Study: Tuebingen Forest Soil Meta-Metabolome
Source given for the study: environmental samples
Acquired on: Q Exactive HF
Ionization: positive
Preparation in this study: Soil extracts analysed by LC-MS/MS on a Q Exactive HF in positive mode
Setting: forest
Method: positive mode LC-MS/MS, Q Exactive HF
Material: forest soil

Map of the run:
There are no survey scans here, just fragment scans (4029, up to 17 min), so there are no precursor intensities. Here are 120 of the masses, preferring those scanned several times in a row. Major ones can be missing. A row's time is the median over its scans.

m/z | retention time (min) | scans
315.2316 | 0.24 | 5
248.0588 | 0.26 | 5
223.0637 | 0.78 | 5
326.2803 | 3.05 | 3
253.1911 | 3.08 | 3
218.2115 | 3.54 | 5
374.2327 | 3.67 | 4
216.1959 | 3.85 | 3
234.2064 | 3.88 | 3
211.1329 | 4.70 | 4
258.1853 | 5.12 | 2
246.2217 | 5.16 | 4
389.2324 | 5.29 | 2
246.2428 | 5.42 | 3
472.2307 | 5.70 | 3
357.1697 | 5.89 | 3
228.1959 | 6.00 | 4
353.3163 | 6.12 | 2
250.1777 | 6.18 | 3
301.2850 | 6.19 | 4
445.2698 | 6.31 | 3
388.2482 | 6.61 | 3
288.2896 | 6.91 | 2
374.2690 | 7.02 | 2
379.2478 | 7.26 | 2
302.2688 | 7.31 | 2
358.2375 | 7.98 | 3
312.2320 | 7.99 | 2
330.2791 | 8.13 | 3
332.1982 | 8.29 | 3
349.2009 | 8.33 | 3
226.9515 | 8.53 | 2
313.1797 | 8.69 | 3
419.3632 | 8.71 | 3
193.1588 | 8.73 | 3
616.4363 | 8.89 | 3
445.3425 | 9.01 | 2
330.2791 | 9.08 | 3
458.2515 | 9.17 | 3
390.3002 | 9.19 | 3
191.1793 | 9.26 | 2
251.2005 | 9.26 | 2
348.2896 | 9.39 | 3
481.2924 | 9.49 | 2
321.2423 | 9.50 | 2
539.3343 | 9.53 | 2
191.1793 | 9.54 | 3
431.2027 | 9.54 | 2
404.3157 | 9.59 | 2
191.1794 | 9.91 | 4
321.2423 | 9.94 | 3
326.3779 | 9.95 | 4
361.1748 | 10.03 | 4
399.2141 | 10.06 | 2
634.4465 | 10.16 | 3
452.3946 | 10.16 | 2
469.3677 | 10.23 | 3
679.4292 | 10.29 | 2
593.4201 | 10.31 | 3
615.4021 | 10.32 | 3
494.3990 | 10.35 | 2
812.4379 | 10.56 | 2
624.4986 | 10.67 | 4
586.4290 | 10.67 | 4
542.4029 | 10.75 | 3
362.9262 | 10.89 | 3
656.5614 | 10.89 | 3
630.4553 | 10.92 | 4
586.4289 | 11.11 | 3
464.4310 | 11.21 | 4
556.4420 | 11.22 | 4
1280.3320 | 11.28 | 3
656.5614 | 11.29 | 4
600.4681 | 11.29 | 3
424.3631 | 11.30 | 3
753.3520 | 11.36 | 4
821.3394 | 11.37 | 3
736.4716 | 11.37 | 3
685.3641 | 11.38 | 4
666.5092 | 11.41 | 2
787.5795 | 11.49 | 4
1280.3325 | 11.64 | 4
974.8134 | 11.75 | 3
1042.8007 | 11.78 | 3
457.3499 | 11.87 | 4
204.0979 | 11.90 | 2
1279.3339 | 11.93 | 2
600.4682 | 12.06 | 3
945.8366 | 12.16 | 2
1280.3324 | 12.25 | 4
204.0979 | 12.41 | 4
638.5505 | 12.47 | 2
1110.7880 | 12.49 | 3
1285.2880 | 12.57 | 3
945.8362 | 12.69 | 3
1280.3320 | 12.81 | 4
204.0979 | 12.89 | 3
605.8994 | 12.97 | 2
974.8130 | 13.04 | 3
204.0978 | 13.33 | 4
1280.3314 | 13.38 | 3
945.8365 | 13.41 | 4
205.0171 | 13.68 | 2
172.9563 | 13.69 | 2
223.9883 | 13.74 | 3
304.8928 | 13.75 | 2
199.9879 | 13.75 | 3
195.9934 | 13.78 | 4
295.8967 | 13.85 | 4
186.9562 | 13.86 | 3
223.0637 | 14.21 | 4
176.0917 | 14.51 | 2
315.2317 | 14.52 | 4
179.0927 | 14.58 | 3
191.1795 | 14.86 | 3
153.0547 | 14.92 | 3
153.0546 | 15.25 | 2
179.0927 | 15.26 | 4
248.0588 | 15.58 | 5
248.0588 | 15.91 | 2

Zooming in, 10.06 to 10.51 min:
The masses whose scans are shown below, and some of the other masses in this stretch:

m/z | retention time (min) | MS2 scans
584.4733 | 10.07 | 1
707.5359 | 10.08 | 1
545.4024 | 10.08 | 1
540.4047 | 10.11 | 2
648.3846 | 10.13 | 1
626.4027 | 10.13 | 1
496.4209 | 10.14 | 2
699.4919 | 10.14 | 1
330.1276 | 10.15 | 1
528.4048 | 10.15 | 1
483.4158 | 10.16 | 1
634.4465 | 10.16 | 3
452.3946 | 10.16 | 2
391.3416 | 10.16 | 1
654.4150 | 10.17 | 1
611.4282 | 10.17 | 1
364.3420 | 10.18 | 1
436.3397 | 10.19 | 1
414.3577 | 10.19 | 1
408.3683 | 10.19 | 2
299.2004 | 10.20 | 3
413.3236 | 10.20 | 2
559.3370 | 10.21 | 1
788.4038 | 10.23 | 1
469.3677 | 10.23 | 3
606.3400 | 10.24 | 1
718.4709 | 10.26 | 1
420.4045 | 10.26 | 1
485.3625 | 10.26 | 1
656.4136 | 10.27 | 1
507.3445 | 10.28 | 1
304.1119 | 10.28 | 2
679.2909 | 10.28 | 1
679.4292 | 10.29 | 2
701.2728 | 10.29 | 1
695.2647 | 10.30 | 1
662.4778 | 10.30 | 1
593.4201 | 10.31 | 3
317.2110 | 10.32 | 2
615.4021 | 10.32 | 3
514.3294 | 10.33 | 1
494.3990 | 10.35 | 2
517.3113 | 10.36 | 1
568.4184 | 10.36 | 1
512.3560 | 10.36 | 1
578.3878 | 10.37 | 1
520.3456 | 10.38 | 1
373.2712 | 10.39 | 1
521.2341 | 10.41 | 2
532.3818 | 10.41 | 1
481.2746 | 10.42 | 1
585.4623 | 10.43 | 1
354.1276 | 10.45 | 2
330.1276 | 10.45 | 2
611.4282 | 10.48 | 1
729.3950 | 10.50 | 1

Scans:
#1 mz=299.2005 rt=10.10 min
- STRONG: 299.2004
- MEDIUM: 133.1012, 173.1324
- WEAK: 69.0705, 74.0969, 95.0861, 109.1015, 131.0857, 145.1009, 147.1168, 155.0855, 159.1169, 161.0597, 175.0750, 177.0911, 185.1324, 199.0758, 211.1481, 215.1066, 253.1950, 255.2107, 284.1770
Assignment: Composition C20H27O2+; not identified further. Possibly formed in the source. (p = 1.00).
Peak assignments:
299.2004: precursor
284.1770: C19H24O2+•
255.2107: C19H27+ loss of CO2
253.1950: C19H25+ loss of CH2O2
215.1066: C14H15O2+ loss of C6H12
211.1481: C16H19+ loss of C4H8O2
199.0758: C13H11O2+
185.1324: C14H17+
177.0911: C11H13O2+
175.0750: C11H11O2+
173.1324: C13H17+
161.0597: C10H9O2+
159.1169: C12H15+
155.0855: C12H11+
147.1168: C11H15+
145.1009: C11H13+
131.0857: C10H11+
109.1015: C8H13+
95.0861: C7H11+
69.0705: C5H9+

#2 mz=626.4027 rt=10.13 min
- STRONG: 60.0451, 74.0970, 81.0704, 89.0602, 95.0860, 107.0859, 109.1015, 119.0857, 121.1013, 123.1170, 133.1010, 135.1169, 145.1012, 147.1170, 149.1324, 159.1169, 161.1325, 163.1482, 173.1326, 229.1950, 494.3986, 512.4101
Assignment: Low-mass fragments fit 173.1326 C13H17+, 163.1482 C12H19+, 161.1325 C12H17+, 159.1169 C12H15+, 149.1324 C11H17+, 147.1170 C11H15+, 145.1012 C11H13+, 135.1169 C10H15+, 123.1170 C9H15+, 119.0857 C9H11+, 109.1015 C8H13+, 107.0859 C8H11+, 95.0860 C7H11+, 89.0602 C4H9O2+, 81.0704 C6H9+, 74.0970 C4H12N+. Often a marker: 89.0602 (polyethylene glycol unit); isomers are possible. Candidate ion formulas, none certain: C30H61NO10P+, score 0.49.

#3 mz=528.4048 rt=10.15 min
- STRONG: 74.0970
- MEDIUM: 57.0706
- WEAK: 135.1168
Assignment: Composition C33H54NO4+; not identified further. (p = 0.99).
Peak assignments:
135.1168: C10H15+
57.0706: C4H9+

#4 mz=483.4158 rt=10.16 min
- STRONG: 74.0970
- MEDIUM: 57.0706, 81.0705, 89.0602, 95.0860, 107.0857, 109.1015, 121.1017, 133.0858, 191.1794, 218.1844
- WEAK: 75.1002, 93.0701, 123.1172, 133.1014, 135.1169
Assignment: Candidate ion formulas, none certain: C28H55N2O4+, score 0.71. The first would be C28H54N2O4 as [M+H]+. Assuming C28H55N2O4+: assigned product ions: 191.1794 C14H23+, 135.1169 C10H15+, 123.1172 C9H15+, 109.1015 C8H13+, 107.0857 C8H11+, 95.0860 C7H11+, 93.0701 C7H9+, 81.0705 C6H9+, 74.0970 C4H12N+, 57.0706 C4H9+.

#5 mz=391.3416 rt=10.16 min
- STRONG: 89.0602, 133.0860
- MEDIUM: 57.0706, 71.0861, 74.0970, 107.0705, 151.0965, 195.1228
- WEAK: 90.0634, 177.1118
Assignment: Likely 2-[2-[2-(2-tetradecoxyethoxy)ethoxy]ethoxy]ethanol, CCCCCCCCCCCCCCOCCOCCOCCOCCO or a close isomer (C22H46O5, [M+H]+). (p = 0.71). Class: Organooxygen compounds.
Peak assignments:
195.1228: C8H19O5+
151.0965: C6H15O4+
107.0705: C4H11O3+
71.0861: C5H11+
57.0706: C4H9+

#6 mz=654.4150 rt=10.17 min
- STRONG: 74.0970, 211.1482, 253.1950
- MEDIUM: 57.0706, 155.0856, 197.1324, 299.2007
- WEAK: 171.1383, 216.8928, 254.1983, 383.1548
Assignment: Low-mass fragments fit 155.0856 C12H11+, 74.0970 C4H12N+.

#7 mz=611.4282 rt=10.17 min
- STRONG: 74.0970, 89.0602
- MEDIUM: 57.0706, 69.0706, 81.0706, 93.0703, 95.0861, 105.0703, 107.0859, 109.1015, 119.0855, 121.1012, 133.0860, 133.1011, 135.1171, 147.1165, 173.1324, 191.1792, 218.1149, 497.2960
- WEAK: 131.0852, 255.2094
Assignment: Low-mass fragments fit 173.1324 C13H17+, 135.1171 C10H15+, 119.0855 C9H11+, 109.1015 C8H13+, 107.0859 C8H11+, 105.0703 C8H9+, 95.0861 C7H11+, 93.0703 C7H9+, 89.0602 C4H9O2+, 74.0970 C4H12N+. Often a marker: 89.0602 (polyethylene glycol unit); isomers are possible.

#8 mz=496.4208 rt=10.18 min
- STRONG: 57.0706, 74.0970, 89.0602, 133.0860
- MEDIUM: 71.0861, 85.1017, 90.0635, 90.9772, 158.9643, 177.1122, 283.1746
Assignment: Composition C26H58NO7+; not identified further. (p = 0.96).
Peak assignments:
85.1017: C6H13+
71.0861: C5H11+
57.0706: C4H9+

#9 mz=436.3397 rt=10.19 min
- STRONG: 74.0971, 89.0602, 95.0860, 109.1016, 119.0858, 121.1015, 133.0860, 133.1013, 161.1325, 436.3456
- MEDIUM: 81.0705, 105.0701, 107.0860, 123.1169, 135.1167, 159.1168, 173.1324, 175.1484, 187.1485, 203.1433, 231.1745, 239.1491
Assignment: Low-mass fragments fit 173.1324 C13H17+, 161.1325 C12H17+, 159.1168 C12H15+, 135.1167 C10H15+, 123.1169 C9H15+, 119.0858 C9H11+, 109.1016 C8H13+, 107.0860 C8H11+, 105.0701 C8H9+, 95.0860 C7H11+, 89.0602 C4H9O2+, 81.0705 C6H9+, 74.0971 C4H12N+. Often a marker: 89.0602 (polyethylene glycol unit); isomers are possible.

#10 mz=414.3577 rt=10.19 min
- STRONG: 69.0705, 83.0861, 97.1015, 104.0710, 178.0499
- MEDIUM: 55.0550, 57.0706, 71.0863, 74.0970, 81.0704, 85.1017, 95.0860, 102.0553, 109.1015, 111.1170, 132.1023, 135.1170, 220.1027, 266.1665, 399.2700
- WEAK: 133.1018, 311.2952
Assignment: Composition C24H48NO4+; not identified further. (p = 0.99).
Peak assignments:
311.2952: C20H39O2+
135.1170: C10H15+
132.1023: C6H14NO2+
111.1170: C8H15+
109.1015: C8H13+
104.0710: C4H10NO2+
102.0553: C4H8NO2+
97.1015: C7H13+
95.0860: C7H11+
85.1017: C6H13+
83.0861: C6H11+
81.0704: C6H9+
74.0970: C4H12N+
71.0863: C5H11+
69.0705: C5H9+
57.0706: C4H9+
55.0550: C4H7+

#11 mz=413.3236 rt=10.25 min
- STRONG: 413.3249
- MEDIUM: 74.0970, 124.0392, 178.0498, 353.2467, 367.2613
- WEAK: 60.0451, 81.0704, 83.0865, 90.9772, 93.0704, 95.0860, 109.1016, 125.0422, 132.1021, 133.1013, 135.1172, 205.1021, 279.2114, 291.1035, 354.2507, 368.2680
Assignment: Appears at about the same time as scan 5, and together they fit one molecule, C22H46O5, as [M+H]+ there and [M+Na]+ here. The ion is then C22H46NaO5+.

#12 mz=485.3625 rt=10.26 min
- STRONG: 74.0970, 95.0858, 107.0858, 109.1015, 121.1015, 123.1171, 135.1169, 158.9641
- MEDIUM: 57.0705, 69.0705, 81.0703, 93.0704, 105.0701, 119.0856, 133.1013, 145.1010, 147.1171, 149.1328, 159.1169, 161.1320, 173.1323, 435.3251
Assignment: Composition C31H49O4+; not identified further. (p = 1.00).
Peak assignments:
173.1323: C13H17+
161.1320: C12H17+
159.1169: C12H15+
149.1328: C11H17+
147.1171: C11H15+
145.1010: C11H13+
135.1169: C10H15+
123.1171: C9H15+
119.0856: C9H11+
109.1015: C8H13+
107.0858: C8H11+
105.0701: C8H9+
95.0858: C7H11+
93.0704: C7H9+
81.0703: C6H9+
69.0705: C5H9+
57.0705: C4H9+

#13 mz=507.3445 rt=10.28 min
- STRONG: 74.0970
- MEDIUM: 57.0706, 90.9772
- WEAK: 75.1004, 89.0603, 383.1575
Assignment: Composition C31H48NaO4+; not identified further. This ion alone may not settle the call. Much of the strong signal is not assigned to this ion.

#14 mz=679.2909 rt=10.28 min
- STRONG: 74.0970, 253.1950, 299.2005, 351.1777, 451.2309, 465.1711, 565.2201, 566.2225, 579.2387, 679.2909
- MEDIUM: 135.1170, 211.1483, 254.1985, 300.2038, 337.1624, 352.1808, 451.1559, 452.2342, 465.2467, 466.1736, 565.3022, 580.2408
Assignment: Low-mass fragments fit 135.1170 C10H15+, 74.0970 C4H12N+.

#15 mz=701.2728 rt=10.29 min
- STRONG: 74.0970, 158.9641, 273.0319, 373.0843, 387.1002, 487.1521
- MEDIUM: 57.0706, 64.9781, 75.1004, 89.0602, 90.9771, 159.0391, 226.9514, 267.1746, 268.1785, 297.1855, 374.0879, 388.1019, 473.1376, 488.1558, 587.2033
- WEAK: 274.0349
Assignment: Low-mass fragments fit 89.0602 C4H9O2+, 74.0970 C4H12N+.

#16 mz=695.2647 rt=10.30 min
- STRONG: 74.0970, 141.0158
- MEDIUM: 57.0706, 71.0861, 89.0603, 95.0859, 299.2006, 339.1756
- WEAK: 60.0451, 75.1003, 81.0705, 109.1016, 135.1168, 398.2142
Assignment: Low-mass fragments fit 95.0859 C7H11+, 89.0603 C4H9O2+, 74.0970 C4H12N+, 71.0861 C5H11+.

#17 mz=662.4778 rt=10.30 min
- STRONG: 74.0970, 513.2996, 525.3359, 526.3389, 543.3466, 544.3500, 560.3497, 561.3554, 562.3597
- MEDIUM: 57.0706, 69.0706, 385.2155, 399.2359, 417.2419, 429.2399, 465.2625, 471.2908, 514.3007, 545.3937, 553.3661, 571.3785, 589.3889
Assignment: Best ion formula, uncertain: C42H64NO5+. A better scan would help confirm this.

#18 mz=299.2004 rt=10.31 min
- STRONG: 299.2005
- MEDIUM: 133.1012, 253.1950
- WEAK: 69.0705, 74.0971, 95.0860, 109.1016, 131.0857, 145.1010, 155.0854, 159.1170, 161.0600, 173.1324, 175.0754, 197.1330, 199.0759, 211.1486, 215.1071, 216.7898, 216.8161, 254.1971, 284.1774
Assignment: Composition C20H27O2+; not identified further. (p = 1.00).
Peak assignments:
299.2005: precursor
284.1774: C19H24O2+•
253.1950: C19H25+ loss of CH2O2
215.1071: C14H15O2+ loss of C6H12
211.1486: C16H19+ loss of C4H8O2
199.0759: C13H11O2+
197.1330: C15H17+
175.0754: C11H11O2+
173.1324: C13H17+
161.0600: C10H9O2+
159.1170: C12H15+
155.0854: C12H11+
145.1010: C11H13+
131.0857: C10H11+
109.1016: C8H13+
95.0860: C7H11+
69.0705: C5H9+

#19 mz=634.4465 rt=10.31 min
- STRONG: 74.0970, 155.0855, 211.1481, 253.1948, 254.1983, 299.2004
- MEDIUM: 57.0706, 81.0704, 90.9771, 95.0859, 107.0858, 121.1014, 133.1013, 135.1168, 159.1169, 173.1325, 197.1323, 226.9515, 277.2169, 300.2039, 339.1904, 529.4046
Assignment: Best ion formula, uncertain: C40H60NO5+. (p = 0.65).
Peak assignments:
529.4046: C37H53O2+
299.2004: C20H27O2+
277.2169: C18H29O2+
253.1948: C19H25+
211.1481: C16H19+
197.1323: C15H17+
173.1325: C13H17+
159.1169: C12H15+
155.0855: C12H11+
135.1168: C10H15+
107.0858: C8H11+
95.0859: C7H11+
81.0704: C6H9+
57.0706: C4H9+

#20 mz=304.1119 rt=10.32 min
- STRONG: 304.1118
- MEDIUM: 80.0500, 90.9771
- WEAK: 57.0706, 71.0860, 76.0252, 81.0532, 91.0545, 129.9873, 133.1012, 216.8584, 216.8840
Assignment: Low-mass fragments fit 80.0500 C5H6N+, 71.0860 C5H11+.

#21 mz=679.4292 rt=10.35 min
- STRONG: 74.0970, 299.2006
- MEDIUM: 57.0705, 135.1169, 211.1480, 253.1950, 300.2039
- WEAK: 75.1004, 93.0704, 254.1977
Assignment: Low-mass fragments fit 135.1169 C10H15+, 74.0970 C4H12N+.

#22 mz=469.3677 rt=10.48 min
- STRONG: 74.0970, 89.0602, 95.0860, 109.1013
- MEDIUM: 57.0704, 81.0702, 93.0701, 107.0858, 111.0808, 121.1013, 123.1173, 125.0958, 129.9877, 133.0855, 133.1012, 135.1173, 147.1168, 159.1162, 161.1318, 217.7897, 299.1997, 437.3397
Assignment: Composition C31H49O3+; not identified further. (p = 0.99).
Peak assignments:
159.1162: C12H15+
147.1168: C11H15+
135.1173: C10H15+
125.0958: C8H13O+
123.1173: C9H15+
111.0808: C7H11O+
109.1013: C8H13+
107.0858: C8H11+
95.0860: C7H11+
93.0701: C7H9+
81.0702: C6H9+
57.0704: C4H9+

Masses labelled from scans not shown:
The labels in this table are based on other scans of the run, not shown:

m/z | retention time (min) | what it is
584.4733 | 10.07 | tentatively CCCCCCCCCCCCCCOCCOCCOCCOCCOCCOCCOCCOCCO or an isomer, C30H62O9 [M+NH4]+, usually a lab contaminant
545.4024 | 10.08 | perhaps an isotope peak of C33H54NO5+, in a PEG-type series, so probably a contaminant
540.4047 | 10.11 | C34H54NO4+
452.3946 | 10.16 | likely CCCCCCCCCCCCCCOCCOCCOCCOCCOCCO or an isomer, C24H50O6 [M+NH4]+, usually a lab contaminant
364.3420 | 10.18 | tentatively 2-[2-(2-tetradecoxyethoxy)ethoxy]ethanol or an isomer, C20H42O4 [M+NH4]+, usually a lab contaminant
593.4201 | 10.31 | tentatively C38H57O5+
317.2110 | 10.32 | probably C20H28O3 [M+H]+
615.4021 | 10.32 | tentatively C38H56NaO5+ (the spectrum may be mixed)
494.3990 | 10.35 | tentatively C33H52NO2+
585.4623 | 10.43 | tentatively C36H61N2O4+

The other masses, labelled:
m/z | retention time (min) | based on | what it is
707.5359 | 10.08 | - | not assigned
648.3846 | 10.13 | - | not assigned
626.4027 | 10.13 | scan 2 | not assigned
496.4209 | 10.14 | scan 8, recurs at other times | C26H58NO7+ (perhaps background, or a peak's tail)
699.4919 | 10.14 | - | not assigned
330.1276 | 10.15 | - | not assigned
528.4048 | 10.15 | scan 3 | C33H54NO4+
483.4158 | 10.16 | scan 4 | not assigned
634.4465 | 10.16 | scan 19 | tentatively C40H60NO5+
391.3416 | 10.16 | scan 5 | likely 2-[2-[2-(2-tetradecoxyethoxy)ethoxy]ethoxy]ethanol or an isomer, C22H46O5 [M+H]+, usually a lab contaminant
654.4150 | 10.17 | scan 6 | not assigned
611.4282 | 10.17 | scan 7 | not assigned
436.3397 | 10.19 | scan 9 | not assigned
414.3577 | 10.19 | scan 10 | C24H48NO4+
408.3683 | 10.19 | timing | probably [M+NH4]+ of the molecule that gives 391.3416 (C22H46O5), usually a lab contaminant
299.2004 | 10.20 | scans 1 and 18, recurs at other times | C20H27O2+ (perhaps background, or a peak's tail)
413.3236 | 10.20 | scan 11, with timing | probably [M+Na]+ of the molecule that gives 391.3416 (C22H46O5), usually a lab contaminant
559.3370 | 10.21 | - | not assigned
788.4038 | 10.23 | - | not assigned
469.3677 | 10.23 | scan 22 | C31H49O3+
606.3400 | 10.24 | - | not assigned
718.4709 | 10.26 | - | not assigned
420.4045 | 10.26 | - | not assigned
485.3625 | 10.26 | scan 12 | C31H49O4+
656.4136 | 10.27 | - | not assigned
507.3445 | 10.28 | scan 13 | probably C31H48NaO4+ (the spectrum may be mixed)
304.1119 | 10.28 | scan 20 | not assigned
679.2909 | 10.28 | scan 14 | not assigned
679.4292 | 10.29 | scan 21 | not assigned
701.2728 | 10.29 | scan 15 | not assigned
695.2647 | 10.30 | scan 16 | not assigned
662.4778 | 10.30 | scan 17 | tentatively C42H64NO5+
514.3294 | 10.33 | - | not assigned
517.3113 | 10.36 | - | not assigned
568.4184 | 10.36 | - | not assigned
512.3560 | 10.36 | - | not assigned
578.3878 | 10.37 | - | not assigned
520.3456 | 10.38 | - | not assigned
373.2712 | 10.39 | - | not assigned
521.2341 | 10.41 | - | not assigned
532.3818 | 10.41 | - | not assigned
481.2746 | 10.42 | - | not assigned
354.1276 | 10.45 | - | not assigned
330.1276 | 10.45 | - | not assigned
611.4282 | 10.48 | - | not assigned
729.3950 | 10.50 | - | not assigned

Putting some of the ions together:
- At 10.16 min, 3 masses probably come from one molecule, likely 2-[2-[2-(2-tetradecoxyethoxy)ethoxy]ethoxy]ethanol or an isomer (C22H46O5), usually a lab contaminant: 391.3416 [M+H]+, 413.3236 [M+Na]+ and 408.3683 [M+NH4]+.